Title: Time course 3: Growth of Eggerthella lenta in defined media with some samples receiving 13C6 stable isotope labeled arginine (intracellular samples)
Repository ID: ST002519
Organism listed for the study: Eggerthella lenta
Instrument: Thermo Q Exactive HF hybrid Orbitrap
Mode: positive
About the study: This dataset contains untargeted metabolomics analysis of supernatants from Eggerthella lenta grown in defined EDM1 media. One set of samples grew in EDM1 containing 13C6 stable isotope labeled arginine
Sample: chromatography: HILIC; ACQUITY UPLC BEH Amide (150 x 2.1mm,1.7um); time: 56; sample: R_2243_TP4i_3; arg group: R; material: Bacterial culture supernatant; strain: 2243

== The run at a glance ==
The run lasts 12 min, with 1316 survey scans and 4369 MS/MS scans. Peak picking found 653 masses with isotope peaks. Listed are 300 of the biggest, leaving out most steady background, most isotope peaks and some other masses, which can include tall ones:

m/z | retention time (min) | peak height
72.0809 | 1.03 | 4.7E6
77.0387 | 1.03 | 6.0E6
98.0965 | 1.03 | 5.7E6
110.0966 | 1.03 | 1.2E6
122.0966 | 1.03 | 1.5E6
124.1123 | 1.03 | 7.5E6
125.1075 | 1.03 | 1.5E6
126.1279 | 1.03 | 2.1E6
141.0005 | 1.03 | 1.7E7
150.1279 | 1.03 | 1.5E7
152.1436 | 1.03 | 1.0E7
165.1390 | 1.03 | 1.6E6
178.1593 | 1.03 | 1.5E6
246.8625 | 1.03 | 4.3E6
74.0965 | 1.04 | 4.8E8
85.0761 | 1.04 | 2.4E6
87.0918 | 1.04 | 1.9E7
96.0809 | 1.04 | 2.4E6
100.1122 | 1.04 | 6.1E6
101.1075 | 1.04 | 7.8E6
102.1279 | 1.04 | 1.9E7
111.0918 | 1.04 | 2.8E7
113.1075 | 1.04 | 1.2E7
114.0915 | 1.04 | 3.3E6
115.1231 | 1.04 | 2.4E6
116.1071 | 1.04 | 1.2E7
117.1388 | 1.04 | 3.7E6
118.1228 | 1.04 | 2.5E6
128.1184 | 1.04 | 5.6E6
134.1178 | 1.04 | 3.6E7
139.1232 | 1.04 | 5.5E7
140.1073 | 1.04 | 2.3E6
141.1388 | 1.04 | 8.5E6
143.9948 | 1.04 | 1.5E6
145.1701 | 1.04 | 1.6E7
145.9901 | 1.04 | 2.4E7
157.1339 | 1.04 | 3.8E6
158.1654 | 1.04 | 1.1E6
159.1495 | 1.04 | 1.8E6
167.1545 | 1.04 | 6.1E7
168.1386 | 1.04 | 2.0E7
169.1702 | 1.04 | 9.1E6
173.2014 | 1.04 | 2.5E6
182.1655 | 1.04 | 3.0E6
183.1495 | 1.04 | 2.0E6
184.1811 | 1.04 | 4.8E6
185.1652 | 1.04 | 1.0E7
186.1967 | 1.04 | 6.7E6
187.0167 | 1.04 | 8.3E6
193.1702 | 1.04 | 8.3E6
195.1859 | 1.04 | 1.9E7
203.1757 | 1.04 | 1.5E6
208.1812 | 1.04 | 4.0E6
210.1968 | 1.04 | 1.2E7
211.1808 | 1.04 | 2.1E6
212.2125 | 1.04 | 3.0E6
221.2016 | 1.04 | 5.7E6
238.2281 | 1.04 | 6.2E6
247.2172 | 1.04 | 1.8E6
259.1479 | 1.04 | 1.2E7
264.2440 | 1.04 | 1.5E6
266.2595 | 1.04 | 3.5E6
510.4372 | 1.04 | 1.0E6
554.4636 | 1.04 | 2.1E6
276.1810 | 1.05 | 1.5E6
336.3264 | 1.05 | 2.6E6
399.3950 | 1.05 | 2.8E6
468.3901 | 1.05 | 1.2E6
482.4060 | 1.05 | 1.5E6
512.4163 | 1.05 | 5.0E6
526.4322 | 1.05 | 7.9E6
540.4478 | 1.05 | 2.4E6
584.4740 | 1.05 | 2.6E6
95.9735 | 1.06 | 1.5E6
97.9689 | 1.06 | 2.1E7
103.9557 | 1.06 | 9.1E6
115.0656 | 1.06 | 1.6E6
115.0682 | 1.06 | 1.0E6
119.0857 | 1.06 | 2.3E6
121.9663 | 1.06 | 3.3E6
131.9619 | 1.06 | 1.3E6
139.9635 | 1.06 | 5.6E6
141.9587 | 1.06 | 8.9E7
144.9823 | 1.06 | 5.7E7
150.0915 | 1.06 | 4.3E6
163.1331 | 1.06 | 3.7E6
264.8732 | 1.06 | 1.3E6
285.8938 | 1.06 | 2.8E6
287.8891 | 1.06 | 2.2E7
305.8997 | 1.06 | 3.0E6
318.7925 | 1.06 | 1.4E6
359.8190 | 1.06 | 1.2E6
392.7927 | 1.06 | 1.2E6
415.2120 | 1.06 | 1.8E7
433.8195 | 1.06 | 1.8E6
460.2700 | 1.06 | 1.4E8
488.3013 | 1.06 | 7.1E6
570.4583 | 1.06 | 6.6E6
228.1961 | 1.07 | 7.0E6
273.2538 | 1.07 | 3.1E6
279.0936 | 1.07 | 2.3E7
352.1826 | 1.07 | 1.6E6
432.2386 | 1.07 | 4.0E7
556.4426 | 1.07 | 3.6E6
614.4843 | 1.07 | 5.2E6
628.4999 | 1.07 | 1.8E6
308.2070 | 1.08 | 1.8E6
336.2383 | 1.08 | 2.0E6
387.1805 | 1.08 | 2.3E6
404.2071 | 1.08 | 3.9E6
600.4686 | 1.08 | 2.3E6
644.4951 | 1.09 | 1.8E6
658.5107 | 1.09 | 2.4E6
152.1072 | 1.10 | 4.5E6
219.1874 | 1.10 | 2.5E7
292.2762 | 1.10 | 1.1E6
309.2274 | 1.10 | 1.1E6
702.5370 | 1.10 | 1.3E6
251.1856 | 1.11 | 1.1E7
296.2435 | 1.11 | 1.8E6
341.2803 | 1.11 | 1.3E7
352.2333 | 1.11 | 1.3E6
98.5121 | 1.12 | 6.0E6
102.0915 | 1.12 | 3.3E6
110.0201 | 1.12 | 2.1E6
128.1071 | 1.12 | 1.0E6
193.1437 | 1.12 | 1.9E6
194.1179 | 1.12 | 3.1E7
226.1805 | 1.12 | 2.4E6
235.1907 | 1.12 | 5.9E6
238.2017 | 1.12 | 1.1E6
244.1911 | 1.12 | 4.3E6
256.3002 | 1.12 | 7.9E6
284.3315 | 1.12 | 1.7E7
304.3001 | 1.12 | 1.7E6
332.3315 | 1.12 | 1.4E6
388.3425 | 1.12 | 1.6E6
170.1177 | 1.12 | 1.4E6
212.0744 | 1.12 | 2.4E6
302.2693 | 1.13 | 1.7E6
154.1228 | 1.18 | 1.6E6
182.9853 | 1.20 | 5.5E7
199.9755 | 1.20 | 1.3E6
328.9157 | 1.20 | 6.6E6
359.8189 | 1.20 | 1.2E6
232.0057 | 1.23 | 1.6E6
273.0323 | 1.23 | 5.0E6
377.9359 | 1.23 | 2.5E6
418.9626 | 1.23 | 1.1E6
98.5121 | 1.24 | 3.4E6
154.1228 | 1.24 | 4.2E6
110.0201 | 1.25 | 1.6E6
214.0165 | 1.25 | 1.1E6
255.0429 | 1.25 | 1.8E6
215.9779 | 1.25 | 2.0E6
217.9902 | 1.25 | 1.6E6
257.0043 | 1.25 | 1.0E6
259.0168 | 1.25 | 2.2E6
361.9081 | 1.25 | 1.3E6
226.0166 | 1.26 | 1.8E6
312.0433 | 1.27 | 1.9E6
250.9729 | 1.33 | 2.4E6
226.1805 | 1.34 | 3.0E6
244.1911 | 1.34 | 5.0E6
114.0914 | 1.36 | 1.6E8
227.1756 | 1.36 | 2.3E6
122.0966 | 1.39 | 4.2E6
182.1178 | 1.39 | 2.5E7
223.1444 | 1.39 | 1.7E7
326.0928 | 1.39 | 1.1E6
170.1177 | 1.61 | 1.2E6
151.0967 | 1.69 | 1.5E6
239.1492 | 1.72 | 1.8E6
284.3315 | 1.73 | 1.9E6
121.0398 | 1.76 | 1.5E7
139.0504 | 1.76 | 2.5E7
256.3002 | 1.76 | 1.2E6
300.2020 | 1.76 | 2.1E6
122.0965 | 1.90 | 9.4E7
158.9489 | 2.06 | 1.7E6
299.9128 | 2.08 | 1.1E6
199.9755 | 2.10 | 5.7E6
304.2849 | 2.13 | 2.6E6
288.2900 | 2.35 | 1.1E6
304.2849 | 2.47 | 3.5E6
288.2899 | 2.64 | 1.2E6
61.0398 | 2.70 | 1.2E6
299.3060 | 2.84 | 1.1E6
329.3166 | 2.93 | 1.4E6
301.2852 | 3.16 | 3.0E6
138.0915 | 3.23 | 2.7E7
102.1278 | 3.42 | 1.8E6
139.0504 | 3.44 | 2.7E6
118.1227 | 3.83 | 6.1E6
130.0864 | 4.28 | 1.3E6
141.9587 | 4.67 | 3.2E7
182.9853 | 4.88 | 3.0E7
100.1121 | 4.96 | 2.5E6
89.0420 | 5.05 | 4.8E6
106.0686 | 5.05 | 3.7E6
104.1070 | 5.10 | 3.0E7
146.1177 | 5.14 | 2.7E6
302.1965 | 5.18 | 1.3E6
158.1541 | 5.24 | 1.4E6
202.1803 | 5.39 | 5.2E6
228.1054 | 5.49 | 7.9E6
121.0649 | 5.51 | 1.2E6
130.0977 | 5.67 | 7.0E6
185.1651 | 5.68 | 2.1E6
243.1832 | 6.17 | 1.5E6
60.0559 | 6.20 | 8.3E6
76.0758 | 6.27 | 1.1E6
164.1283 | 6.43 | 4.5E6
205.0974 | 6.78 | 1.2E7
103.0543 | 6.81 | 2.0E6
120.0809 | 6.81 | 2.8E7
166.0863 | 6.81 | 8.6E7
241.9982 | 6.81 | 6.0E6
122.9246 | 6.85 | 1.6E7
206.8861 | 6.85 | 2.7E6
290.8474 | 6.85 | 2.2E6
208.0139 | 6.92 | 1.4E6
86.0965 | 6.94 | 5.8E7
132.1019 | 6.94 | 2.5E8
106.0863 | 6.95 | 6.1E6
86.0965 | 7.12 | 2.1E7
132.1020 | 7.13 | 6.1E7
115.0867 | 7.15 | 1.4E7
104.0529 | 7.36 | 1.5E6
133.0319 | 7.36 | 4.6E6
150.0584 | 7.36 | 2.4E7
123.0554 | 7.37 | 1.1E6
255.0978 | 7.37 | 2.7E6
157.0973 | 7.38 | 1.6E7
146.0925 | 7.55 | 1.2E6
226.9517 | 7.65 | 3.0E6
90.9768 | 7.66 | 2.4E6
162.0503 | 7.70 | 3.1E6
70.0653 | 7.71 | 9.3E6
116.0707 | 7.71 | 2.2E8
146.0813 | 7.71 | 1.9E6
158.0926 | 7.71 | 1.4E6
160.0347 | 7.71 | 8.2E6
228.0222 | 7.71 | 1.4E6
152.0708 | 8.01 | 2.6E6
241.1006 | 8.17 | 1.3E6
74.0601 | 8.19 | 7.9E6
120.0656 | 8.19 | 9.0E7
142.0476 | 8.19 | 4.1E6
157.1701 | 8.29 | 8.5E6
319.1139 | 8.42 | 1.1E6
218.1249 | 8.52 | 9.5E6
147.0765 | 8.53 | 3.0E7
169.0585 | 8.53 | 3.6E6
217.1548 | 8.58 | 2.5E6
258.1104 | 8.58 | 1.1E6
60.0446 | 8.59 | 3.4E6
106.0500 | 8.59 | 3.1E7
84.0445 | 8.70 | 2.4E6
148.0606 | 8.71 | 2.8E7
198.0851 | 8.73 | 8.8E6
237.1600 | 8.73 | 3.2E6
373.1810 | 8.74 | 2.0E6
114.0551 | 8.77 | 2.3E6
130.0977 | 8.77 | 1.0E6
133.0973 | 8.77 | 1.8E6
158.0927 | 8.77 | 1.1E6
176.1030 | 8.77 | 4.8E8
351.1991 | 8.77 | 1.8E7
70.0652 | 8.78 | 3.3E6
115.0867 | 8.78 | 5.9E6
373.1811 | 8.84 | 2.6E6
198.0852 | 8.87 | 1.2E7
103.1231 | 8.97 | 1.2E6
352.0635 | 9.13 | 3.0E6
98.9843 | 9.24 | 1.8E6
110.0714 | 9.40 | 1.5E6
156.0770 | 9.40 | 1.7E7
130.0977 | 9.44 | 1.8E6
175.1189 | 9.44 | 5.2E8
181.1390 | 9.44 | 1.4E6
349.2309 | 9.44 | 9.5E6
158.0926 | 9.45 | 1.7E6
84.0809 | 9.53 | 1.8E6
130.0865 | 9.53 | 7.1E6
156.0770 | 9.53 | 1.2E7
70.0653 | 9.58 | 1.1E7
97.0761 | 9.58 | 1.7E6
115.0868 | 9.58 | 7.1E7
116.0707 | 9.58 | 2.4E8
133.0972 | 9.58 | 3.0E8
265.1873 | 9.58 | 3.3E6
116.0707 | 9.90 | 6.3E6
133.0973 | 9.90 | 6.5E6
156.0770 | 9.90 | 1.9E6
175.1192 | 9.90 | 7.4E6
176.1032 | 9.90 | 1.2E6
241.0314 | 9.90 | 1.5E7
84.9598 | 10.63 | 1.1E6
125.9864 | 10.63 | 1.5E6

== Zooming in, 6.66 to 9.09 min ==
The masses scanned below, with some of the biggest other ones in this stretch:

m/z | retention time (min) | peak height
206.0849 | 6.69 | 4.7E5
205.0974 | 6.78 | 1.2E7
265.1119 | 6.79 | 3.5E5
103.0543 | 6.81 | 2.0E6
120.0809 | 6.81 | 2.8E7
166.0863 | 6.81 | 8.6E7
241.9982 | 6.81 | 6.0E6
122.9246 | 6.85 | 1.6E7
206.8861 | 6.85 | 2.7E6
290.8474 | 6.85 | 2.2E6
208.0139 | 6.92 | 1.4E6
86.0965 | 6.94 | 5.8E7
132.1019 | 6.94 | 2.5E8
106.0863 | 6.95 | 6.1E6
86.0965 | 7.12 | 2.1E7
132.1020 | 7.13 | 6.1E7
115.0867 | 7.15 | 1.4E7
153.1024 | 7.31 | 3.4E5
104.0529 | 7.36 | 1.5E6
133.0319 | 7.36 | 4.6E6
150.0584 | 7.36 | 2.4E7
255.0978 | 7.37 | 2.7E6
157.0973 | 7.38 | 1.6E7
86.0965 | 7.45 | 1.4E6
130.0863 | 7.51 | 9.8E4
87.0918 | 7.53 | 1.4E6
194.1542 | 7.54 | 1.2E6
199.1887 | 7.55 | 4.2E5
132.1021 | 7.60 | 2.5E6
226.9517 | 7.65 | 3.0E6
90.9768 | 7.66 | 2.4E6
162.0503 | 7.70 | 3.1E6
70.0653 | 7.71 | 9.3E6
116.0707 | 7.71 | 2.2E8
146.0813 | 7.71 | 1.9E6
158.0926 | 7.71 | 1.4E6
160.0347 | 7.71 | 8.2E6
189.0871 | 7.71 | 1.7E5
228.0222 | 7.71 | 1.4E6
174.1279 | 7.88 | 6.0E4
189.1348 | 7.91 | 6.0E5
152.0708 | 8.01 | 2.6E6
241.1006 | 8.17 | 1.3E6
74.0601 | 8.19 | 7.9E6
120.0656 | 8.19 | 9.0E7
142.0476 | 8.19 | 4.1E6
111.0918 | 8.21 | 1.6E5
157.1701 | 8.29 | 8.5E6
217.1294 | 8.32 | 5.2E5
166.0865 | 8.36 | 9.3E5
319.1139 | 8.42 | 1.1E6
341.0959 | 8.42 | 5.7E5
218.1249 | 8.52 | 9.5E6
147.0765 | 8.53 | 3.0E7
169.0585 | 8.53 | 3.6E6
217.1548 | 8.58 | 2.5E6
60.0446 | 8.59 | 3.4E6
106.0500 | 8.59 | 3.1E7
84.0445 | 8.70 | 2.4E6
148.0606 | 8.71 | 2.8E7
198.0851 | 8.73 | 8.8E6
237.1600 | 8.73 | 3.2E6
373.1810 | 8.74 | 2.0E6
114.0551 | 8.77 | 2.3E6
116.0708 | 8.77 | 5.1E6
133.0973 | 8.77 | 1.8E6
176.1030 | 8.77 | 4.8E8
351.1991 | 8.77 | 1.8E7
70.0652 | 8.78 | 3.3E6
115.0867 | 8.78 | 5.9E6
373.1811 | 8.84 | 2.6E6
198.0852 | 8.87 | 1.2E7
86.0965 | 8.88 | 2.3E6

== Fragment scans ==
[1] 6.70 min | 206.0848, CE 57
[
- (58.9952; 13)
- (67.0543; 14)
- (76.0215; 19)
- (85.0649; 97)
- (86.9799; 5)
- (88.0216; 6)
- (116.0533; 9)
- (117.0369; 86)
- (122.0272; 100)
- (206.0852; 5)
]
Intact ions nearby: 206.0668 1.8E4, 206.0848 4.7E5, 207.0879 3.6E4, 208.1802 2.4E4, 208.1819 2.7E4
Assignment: Composition C8H16NO3S+; not identified further. Estimated probability 0.91. Class: Carboxylic acids and derivatives.
Peaks:
  m/z 206.0852 C8H16NO3S+ precursor
  m/z 122.0272 C3H8NO2S+
  m/z 117.0369 C5H9OS+
  m/z 116.0533 C5H10NS+
  m/z 88.0216 C3H6NS+
  m/z 85.0649 C5H9O+
  m/z 76.0215 C2H6NS+
  m/z 67.0543 C5H7+
  m/z 58.9952 C2H3S+

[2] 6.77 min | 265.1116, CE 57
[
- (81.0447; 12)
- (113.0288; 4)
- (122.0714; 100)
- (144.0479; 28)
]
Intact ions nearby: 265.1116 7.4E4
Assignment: Composition C12H17N4OS+; not identified further. Estimated probability 1.00. Class: Diazines.
Peaks:
  m/z 144.0479 C6H10NOS+
  m/z 122.0714 C6H8N3+
  m/z 81.0447 C4H5N2+

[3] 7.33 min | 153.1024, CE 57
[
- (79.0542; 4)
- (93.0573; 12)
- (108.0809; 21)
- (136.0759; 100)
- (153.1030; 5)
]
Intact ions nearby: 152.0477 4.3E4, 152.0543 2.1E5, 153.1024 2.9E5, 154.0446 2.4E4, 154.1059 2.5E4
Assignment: Composition C8H13N2O+; not identified further. Estimated probability 1.00. Class: Pyridines and derivatives.
Peaks:
  m/z 153.1030 C8H13N2O+ precursor
  m/z 136.0759 C8H10NO+
  m/z 108.0809 C7H10N+
  m/z 93.0573 C6H7N+•
  m/z 79.0542 C6H7+

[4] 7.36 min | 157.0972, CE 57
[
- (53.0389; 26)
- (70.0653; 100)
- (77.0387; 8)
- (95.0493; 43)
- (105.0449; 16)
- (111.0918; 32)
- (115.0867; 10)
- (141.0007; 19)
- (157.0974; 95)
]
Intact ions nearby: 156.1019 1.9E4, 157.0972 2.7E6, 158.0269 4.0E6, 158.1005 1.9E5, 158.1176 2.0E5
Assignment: Likely formula C7H12N2O2 ([M+H]+, ion C7H13N2O2+). Estimated probability 0.87.
Peaks:
  m/z 157.0974 C7H13N2O2+ precursor
  m/z 115.0867 C5H11N2O+
  m/z 111.0918 C6H11N2+
  m/z 105.0449 C6H5N2+
  m/z 95.0493 C6H7O+
  m/z 77.0387 C6H5+
  m/z 70.0653 C4H8N+
  m/z 53.0389 C4H5+

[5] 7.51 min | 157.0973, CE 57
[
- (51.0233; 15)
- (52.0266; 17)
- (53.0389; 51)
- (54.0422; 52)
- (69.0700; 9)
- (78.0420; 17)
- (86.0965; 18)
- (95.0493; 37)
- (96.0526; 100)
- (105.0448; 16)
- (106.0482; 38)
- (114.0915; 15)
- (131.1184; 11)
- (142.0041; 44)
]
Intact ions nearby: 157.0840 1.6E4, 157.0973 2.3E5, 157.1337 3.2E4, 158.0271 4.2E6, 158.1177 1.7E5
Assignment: Tentative composition C7H13N2O2+. Some main peaks are unassigned, so the spectrum may be mixed.

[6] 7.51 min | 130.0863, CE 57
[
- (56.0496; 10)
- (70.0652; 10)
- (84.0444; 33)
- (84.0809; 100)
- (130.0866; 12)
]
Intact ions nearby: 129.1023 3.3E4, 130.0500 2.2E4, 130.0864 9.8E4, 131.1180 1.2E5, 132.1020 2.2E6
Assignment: Tentatively Pipecolic acid, O=C(O)C1CCCCN1 (C6H11NO2, [M+H]+). Estimated probability 0.70. Class: Carboxylic acids and derivatives.
Structure candidates for C6H11NO2 [M+H]+, most likely first:
  70% Pipecolic acid, O=C(O)C1CCCCN1
  30% none of these
Peaks:
  m/z 130.0866 C6H12NO2+ precursor
  m/z 84.0809 C5H10N+
  m/z 84.0444 C4H6NO+
  m/z 70.0652 C4H8N+
  m/z 56.0496 C3H6N+

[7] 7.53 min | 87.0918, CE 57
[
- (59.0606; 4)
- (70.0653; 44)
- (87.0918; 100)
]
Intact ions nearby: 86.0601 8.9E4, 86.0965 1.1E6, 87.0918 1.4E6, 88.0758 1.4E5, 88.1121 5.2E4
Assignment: Tentatively Piperazine, C1CNCCN1 (C4H10N2, [M+H]+). Estimated probability 0.69.
Structure candidates for C4H10N2 [M+H]+, most likely first:
  69% Piperazine, C1CNCCN1
  4% pyrrolidin-3-amine, NC1CCNC1
  27% none of these
Peaks:
  m/z 87.0918 C4H11N2+ precursor
  m/z 70.0653 C4H8N+
  m/z 59.0606 C2H7N2+

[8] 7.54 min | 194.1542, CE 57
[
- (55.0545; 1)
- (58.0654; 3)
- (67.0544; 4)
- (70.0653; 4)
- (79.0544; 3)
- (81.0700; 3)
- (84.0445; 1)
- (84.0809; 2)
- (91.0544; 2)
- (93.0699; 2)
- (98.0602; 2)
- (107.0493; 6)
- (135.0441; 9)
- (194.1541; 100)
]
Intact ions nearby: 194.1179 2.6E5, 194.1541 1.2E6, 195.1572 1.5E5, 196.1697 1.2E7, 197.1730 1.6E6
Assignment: Likely formula C12H19NO ([M+H]+, ion C12H20NO+). Estimated probability 0.75.
Structure candidates for C12H19NO [M+H]+, most likely first:
  17% 1-azatricyclo[7.3.1.05,13]tridecan-2-one, O=C1CCC2CCCC3CCCN1C32
  83% none of these
Peaks:
  m/z 194.1541 C12H20NO+ precursor
  m/z 107.0493 C7H7O+
  m/z 98.0602 C5H8NO+
  m/z 93.0699 C7H9+
  m/z 91.0544 C7H7+
  m/z 84.0809 C5H10N+
  m/z 84.0445 C4H6NO+
  m/z 81.0700 C6H9+
  m/z 79.0544 C6H7+
  m/z 70.0653 C4H8N+
  m/z 67.0544 C5H7+
  m/z 58.0654 C3H8N+
  m/z 55.0545 C4H7+

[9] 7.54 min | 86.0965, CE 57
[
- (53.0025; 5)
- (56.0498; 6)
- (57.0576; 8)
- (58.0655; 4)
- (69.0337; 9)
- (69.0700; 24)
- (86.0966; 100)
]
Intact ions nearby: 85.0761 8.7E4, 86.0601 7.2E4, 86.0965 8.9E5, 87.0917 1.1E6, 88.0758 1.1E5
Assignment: Likely formula C5H11N ([M+H]+, ion C5H12N+). Estimated probability 0.80.
Structure candidates for C5H11N [M+H]+, most likely first:
  7% pentan-2-imine, CCCC(C)=N
  7% Piperidine, C1CCNCC1
  86% none of these
Peaks:
  m/z 86.0966 C5H12N+ precursor
  m/z 69.0700 C5H9+
  m/z 58.0655 C3H8N+
  m/z 56.0498 C3H6N+

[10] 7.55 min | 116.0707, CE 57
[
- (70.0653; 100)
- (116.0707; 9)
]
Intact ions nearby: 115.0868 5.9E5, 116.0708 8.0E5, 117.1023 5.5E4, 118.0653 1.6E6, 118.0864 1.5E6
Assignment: Likely formula C5H9NO2 ([M+H]+, ion C5H10NO2+). Estimated probability 0.73. Class: Carboxylic acids and derivatives.
Structure candidates for C5H9NO2 [M+H]+, most likely first:
  32% Proline, O=C(O)C1CCCN1
  68% none of these
Peaks:
  m/z 116.0707 C5H10NO2+ precursor
  m/z 70.0653 C4H8N+

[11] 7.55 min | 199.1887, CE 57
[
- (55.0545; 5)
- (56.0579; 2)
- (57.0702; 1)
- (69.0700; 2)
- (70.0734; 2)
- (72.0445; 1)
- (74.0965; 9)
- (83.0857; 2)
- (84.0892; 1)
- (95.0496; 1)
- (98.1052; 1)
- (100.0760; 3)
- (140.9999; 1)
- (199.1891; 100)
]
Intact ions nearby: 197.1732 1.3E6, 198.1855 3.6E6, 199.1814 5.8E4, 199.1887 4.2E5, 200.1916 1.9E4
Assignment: Likely Azacyclotridecan-2-one, O=C1CCCCCCCCCCCN1 (C12H23NO, [M+H]+). The selected precursor is its M+1 isotope peak. Estimated probability 0.72.

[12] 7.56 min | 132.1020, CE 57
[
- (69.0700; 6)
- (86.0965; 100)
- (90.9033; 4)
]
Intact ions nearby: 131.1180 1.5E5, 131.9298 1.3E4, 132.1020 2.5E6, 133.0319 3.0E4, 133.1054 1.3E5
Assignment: Likely formula C6H13NO2 ([M+H]+, ion C6H14NO2+). Estimated probability 0.88. Class: Carboxylic acids and derivatives.
Structure candidates for C6H13NO2 [M+H]+, most likely first:
  32% Leucine, CC(C)CC(N)C(=O)O
  6% Norleucine, CCCCC(N)C(=O)O
  62% none of these
Peaks:
  m/z 86.0965 C5H12N+
  m/z 69.0700 C5H9+

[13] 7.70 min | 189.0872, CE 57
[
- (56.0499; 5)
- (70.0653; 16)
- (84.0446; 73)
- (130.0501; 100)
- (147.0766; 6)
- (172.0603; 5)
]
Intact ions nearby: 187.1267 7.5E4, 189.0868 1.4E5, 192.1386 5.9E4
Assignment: [M+H]+, C7H12N2O4, CC(=O)NC(CCC(N)=O)C(=O)O, Aceglutamide [level 2] Regioisomers cannot be ruled out by MS2. Compound class: Carboxylic acids and derivatives.
Peaks:
  m/z 172.0603 C7H10NO4+
  m/z 147.0766 C5H11N2O3+
  m/z 130.0501 C5H8NO3+
  m/z 84.0446 C4H6NO+

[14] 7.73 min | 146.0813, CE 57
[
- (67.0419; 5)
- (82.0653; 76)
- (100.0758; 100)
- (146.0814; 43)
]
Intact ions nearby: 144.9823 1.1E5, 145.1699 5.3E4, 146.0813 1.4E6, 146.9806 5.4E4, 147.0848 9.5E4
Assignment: Tentatively CN1CC(O)CC1C(=O)O (C6H11NO3, [M+H]+). Estimated probability 0.62. Class: Carboxylic acids and derivatives.
Structure candidates for C6H11NO3 [M+H]+, most likely first:
  62% CN1CC(O)CC1C(=O)O
  7% O=C(O)C1CCC(O)CN1
  4% (4-hydroxy-1-methylpyrrolidin-2-yl) formate, CN1CC(O)CC1OC=O
  27% none of these
Peaks:
  m/z 146.0814 C6H12NO3+ precursor
  m/z 100.0758 C5H10NO+
  m/z 82.0653 C5H8N+

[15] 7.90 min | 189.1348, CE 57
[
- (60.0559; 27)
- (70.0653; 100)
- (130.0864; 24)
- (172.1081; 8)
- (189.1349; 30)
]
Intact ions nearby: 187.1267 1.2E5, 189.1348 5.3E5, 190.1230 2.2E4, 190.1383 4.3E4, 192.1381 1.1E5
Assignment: [M+H]+ of C7H16N4O2. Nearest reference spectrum Arginine methyl ester, COC(=O)C(N)CCCNC(=N)N; the fit is partial, so an isomer is as likely.
Peaks:
  m/z 189.1349 C7H17N4O2+ precursor
  m/z 172.1081 C7H14N3O2+
  m/z 130.0864 C6H12NO2+
  m/z 70.0653 C4H8N+

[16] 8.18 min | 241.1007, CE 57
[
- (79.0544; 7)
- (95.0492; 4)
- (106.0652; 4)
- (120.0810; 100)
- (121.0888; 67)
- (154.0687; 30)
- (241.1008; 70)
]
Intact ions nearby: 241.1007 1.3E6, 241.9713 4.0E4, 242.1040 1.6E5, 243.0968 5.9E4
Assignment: Likely formula C11H16N2O2S ([M+H]+, ion C11H17N2O2S+). Estimated probability 0.96. Class: Carboxylic acids and derivatives.
Peaks:
  m/z 241.1008 C11H17N2O2S+ precursor
  m/z 154.0687 C8H12NS+
  m/z 121.0888 C8H11N+•
  m/z 120.0810 C8H10N+
  m/z 106.0652 C7H8N+
  m/z 95.0492 C6H7O+
  m/z 79.0544 C6H7+

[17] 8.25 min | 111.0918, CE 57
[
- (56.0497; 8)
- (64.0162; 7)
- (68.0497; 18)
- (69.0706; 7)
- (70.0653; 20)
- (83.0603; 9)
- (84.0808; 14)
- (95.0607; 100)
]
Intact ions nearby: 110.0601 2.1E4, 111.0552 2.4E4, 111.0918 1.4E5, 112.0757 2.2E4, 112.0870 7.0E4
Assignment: Composition C6H11N2+; not identified further. This scan alone may not settle the call. Estimated probability 0.98.
Peaks:
  m/z 95.0607 C5H7N2+
  m/z 84.0808 C5H10N+
  m/z 83.0603 C4H7N2+
  m/z 70.0653 C4H8N+
  m/z 69.0706 C5H9+
  m/z 68.0497 C4H6N+
  m/z 56.0497 C3H6N+

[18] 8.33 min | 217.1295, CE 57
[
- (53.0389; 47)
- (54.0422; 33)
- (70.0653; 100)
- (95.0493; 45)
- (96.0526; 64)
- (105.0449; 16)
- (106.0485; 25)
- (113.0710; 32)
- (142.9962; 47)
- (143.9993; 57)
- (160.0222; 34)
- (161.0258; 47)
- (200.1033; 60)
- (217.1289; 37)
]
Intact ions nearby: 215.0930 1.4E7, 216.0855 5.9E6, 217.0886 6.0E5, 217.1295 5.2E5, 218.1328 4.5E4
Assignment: Likely formula C8H16N4O3 ([M+H]+, ion C8H17N4O3+). Estimated probability 0.92. Class: Carboxylic acids and derivatives.
Peaks:
  m/z 217.1289 C8H17N4O3+ precursor
  m/z 200.1033 C8H14N3O3+
  m/z 113.0710 C5H9N2O+
  m/z 105.0449 C6H5N2+
  m/z 95.0493 C6H7O+
  m/z 70.0653 C4H8N+
  m/z 53.0389 C4H5+

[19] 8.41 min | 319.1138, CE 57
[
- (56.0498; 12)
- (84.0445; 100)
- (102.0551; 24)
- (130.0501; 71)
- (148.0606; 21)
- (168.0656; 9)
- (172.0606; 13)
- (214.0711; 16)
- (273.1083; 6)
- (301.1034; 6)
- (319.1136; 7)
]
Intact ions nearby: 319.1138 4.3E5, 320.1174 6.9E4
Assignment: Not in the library, but it fragments like .gamma.-Glutamyl-L-glutamic Acid (NC(CCC(=O)NC(CCC(=O)O)C(=O)O)C(=O)O) offset by +42.0106 = +C2H2O. Formula C12H18N2O8, [M+H]+. The scaffold is a hypothesis.
Peaks:
  m/z 319.1136 C12H19N2O8+ precursor
  m/z 301.1034 C12H17N2O7+
  m/z 214.0711 C9H12NO5+
  m/z 172.0606 C7H10NO4+
  m/z 168.0656 C8H10NO3+
  m/z 148.0606 C5H10NO4+
  m/z 130.0501 C5H8NO3+
  m/z 102.0551 C4H8NO2+
  m/z 84.0445 C4H6NO+
  m/z 56.0498 C3H6N+

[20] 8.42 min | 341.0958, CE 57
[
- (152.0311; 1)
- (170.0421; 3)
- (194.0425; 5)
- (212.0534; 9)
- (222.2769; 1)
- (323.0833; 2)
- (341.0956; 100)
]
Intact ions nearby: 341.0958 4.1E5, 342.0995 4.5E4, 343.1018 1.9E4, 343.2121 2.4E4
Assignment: Comes out with scan 19, and the two masses fit one molecule, C12H18N2O8, as [M+H]+ there and [M+Na]+ here. The ion is then C12H18N2NaO8+.
Peaks:
  m/z 341.0956 C12H18N2NaO8+ precursor
  m/z 212.0534 C7H11NNaO5+
  m/z 194.0425 C7H9NNaO4+
  m/z 170.0421 C5H9NNaO4+
  m/z 152.0311 C5H7NNaO3+

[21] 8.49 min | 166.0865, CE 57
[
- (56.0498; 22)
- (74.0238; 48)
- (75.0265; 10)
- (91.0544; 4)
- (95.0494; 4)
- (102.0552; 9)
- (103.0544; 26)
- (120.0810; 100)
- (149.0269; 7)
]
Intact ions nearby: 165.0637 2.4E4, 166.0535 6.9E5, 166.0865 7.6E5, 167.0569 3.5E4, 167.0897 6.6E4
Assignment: Composition C9H12NO2+; not identified further. Estimated probability 1.00. Class: Carboxylic acids and derivatives.
Peaks:
  m/z 120.0810 C8H10N+
  m/z 103.0544 C8H7+
  m/z 102.0552 C4H8NO2+
  m/z 95.0494 C6H7O+
  m/z 91.0544 C7H7+
  m/z 74.0238 C2H4NO2+
  m/z 56.0498 C3H6N+

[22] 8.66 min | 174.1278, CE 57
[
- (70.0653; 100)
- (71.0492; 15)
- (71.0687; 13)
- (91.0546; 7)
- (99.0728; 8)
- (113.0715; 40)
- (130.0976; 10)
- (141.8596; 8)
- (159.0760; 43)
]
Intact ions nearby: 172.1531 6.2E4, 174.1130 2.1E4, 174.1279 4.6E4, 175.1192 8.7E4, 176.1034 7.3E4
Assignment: Tentative composition C12H16N+. Some main peaks are unassigned, so the spectrum may be mixed.

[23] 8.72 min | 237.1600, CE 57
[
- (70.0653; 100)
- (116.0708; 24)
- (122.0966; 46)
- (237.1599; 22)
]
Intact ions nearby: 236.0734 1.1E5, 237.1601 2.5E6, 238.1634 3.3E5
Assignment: Composition C13H21N2O2+; not identified further. Estimated probability 0.98.
Peaks:
  m/z 237.1599 C13H21N2O2+ precursor
  m/z 122.0966 C8H12N+
  m/z 116.0708 C5H10NO2+
  m/z 70.0653 C4H8N+

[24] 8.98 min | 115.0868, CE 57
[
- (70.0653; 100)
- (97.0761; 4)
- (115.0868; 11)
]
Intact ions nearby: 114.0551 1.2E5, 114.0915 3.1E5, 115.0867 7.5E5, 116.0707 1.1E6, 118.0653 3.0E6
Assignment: Likely formula C5H10N2O ([M+H]+, ion C5H11N2O+). Estimated probability 0.96. Class: Carboxylic acids and derivatives.
Structure candidates, most likely first:
  43% 3-aminopiperidin-2-one, NC1CCCNC1=O as [M+H]+
  26% Ornithine, NCCCC(N)C(=O)O as [M+H-H2O]+
  31% none of these
Peaks:
  m/z 115.0868 C5H11N2O+ precursor
  m/z 97.0761 C5H9N2+
  m/z 70.0653 C4H8N+

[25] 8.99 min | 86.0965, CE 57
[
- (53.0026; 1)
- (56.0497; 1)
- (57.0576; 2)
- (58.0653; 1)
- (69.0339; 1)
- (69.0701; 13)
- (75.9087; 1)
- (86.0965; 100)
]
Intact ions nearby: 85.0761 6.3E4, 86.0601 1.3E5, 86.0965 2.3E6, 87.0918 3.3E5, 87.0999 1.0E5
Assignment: Composition C5H12N+; not identified further. May be an in-source fragment. Estimated probability 1.00.
Peaks:
  m/z 86.0965 C5H12N+ precursor
  m/z 69.0701 C5H9+
  m/z 58.0653 C3H8N+
  m/z 56.0497 C3H6N+

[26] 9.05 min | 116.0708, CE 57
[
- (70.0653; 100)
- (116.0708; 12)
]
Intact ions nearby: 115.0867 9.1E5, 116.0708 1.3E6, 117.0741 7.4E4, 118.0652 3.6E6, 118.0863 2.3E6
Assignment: [M+H]+ of C5H9NO2: Proline, O=C(O)C1CCCN1. Estimated probability 0.92. Class: Carboxylic acids and derivatives.
Structure candidates for C5H9NO2 [M+H]+, most likely first:
  92% Proline, O=C(O)C1CCCN1
  8% none of these
Peaks:
  m/z 116.0708 C5H10NO2+ precursor
  m/z 70.0653 C4H8N+ pyrrolinium (proline/pyrrolidine immonium)

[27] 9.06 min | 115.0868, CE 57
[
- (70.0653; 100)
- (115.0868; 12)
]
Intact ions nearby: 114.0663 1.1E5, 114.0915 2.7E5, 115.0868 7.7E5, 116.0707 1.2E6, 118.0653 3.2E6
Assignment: Composition C5H11N2O+; not identified further. Estimated probability 1.00.
Structure candidates, most likely first:
  34% 3-aminopiperidin-2-one, NC1CCCNC1=O as [M+H]+
  28% Ornithine, NCCCC(N)C(=O)O as [M+H-H2O]+
  7% prolinamide, NC(=O)C1CCCN1 as [M+H]+
  31% none of these
Peaks:
  m/z 115.0868 C5H11N2O+ precursor
  m/z 70.0653 C4H8N+

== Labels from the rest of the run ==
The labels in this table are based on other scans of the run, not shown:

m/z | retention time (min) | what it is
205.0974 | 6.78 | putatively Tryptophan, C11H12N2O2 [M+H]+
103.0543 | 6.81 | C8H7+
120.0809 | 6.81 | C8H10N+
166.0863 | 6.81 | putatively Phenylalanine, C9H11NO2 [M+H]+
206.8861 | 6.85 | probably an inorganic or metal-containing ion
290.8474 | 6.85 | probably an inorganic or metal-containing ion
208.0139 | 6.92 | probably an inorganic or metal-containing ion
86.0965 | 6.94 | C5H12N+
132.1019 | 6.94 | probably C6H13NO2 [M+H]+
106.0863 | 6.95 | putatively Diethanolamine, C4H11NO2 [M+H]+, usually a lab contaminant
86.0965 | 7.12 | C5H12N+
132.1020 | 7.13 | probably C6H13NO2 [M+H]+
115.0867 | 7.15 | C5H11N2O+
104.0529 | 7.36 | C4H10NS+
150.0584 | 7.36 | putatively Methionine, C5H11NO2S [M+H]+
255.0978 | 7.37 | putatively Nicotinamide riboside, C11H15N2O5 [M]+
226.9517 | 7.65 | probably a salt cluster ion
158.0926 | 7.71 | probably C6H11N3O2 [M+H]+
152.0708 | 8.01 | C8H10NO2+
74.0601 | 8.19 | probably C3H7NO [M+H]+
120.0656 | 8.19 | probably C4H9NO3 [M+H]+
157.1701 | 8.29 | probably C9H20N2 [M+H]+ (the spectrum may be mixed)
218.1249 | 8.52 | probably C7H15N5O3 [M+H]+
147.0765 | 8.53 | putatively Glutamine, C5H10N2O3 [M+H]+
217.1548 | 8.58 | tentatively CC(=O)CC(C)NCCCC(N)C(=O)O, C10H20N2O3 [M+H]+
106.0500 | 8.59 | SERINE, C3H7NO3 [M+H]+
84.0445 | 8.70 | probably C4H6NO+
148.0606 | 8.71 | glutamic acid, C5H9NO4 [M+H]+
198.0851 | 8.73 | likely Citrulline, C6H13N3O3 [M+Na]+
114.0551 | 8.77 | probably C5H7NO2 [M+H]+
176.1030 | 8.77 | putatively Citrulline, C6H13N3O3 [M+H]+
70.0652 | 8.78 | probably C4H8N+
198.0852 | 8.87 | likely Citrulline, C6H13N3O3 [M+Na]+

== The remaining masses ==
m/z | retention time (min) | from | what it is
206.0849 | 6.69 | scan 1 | C8H16NO3S+
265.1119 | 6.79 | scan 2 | C12H17N4OS+
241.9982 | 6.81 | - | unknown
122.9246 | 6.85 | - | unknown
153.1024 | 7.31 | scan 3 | C8H13N2O+
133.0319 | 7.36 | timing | probably [M+H-NH3]+ of the molecule that gives 150.0584 (putatively Methionine)
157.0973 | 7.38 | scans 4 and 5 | probably C7H12N2O2 [M+H]+
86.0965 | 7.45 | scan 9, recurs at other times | probably C5H11N [M+H]+ (perhaps background, or a peak's tail)
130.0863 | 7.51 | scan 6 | tentatively Pipecolic acid, C6H11NO2 [M+H]+
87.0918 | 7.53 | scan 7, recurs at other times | tentatively Piperazine, C4H10N2 [M+H]+ (perhaps background, or a peak's tail)
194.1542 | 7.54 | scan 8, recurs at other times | probably C12H19NO [M+H]+ (perhaps background, or a peak's tail)
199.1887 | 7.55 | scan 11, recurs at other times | perhaps an isotope peak of C12H24NO+ (perhaps background, or a peak's tail)
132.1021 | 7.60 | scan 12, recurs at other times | probably C6H13NO2 [M+H]+ (perhaps background, or a peak's tail)
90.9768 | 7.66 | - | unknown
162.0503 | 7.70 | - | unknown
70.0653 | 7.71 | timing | probably an in-source fragment of the molecule that gives 116.0707 (C5H9NO2)
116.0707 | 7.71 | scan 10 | probably C5H9NO2 [M+H]+
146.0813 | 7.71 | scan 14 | tentatively CN1CC(O)CC1C(=O)O, C6H11NO3 [M+H]+
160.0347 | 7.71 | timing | probably [M+2Na-H]+ of the molecule that gives 116.0707 (C5H9NO2)
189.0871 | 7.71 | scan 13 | putatively Aceglutamide, C7H12N2O4 [M+H]+
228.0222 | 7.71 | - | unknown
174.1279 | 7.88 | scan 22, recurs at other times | tentatively C12H16N+ (the spectrum may be mixed) (perhaps background, or a peak's tail)
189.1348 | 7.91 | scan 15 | tentatively Arginine methyl ester or an isomer, C7H16N4O2 [M+H]+
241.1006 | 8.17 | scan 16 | probably C11H16N2O2S [M+H]+
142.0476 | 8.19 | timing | probably [M+Na]+ of the molecule that gives 120.0656 (C4H9NO3)
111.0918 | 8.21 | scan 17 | probably C6H11N2+
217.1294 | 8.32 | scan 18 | probably C8H16N4O3 [M+H]+
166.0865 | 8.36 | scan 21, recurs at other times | C9H12NO2+ (perhaps background, or a peak's tail)
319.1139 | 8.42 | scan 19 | probably C12H18N2O8 [M+H]+
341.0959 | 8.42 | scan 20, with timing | probably [M+Na]+ of the molecule that gives 319.1139 (C12H18N2O8)
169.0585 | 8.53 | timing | probably [M+Na]+ of the molecule that gives 147.0765 (putatively Glutamine)
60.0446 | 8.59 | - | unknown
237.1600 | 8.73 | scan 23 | C13H21N2O2+
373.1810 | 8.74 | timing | probably [2M+Na]+ of the molecule that gives 198.0851 (likely Citrulline)
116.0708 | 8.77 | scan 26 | Proline, C5H9NO2 [M+H]+
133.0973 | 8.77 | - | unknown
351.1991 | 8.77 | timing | probably [2M+H]+ of the molecule that gives 176.1030 (putatively Citrulline)
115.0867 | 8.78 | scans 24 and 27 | probably C5H10N2O [M+H]+
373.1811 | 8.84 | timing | probably [2M+Na]+ of the molecule that gives 198.0852 (likely Citrulline)
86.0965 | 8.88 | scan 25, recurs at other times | C5H12N+ (perhaps background, or a peak's tail)

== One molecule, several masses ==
- At 7.36 min, 2 masses probably come from one molecule, putatively Methionine (C5H11NO2S): 150.0584 [M+H]+ and 133.0319 [M+H-NH3]+.
- At 7.71 min, 3 masses probably come from one molecule, C5H9NO2: 116.0707 [M+H]+, 160.0347 [M+2Na-H]+ and 70.0653 fragment.
- At 8.19 min, 2 masses probably come from one molecule, C4H9NO3: 120.0656 [M+H]+ and 142.0476 [M+Na]+.
- At 8.42 min, 2 masses probably come from one molecule, C12H18N2O8: 319.1139 [M+H]+ and 341.0959 [M+Na]+.
- At 8.53 min, 2 masses probably come from one molecule, putatively Glutamine (C5H10N2O3): 147.0765 [M+H]+ and 169.0585 [M+Na]+.
- At 8.73 min, 2 masses probably come from one molecule, likely Citrulline (C6H13N3O3): 198.0851 [M+Na]+ and 373.1810 [2M+Na]+.
- At 8.77 min, 2 masses probably come from one molecule, putatively Citrulline (C6H13N3O3): 176.1030 [M+H]+ and 351.1991 [2M+H]+.
- At 8.87 min, 2 masses probably come from one molecule, likely Citrulline (C6H13N3O3): 198.0852 [M+Na]+ and 373.1811 [2M+Na]+.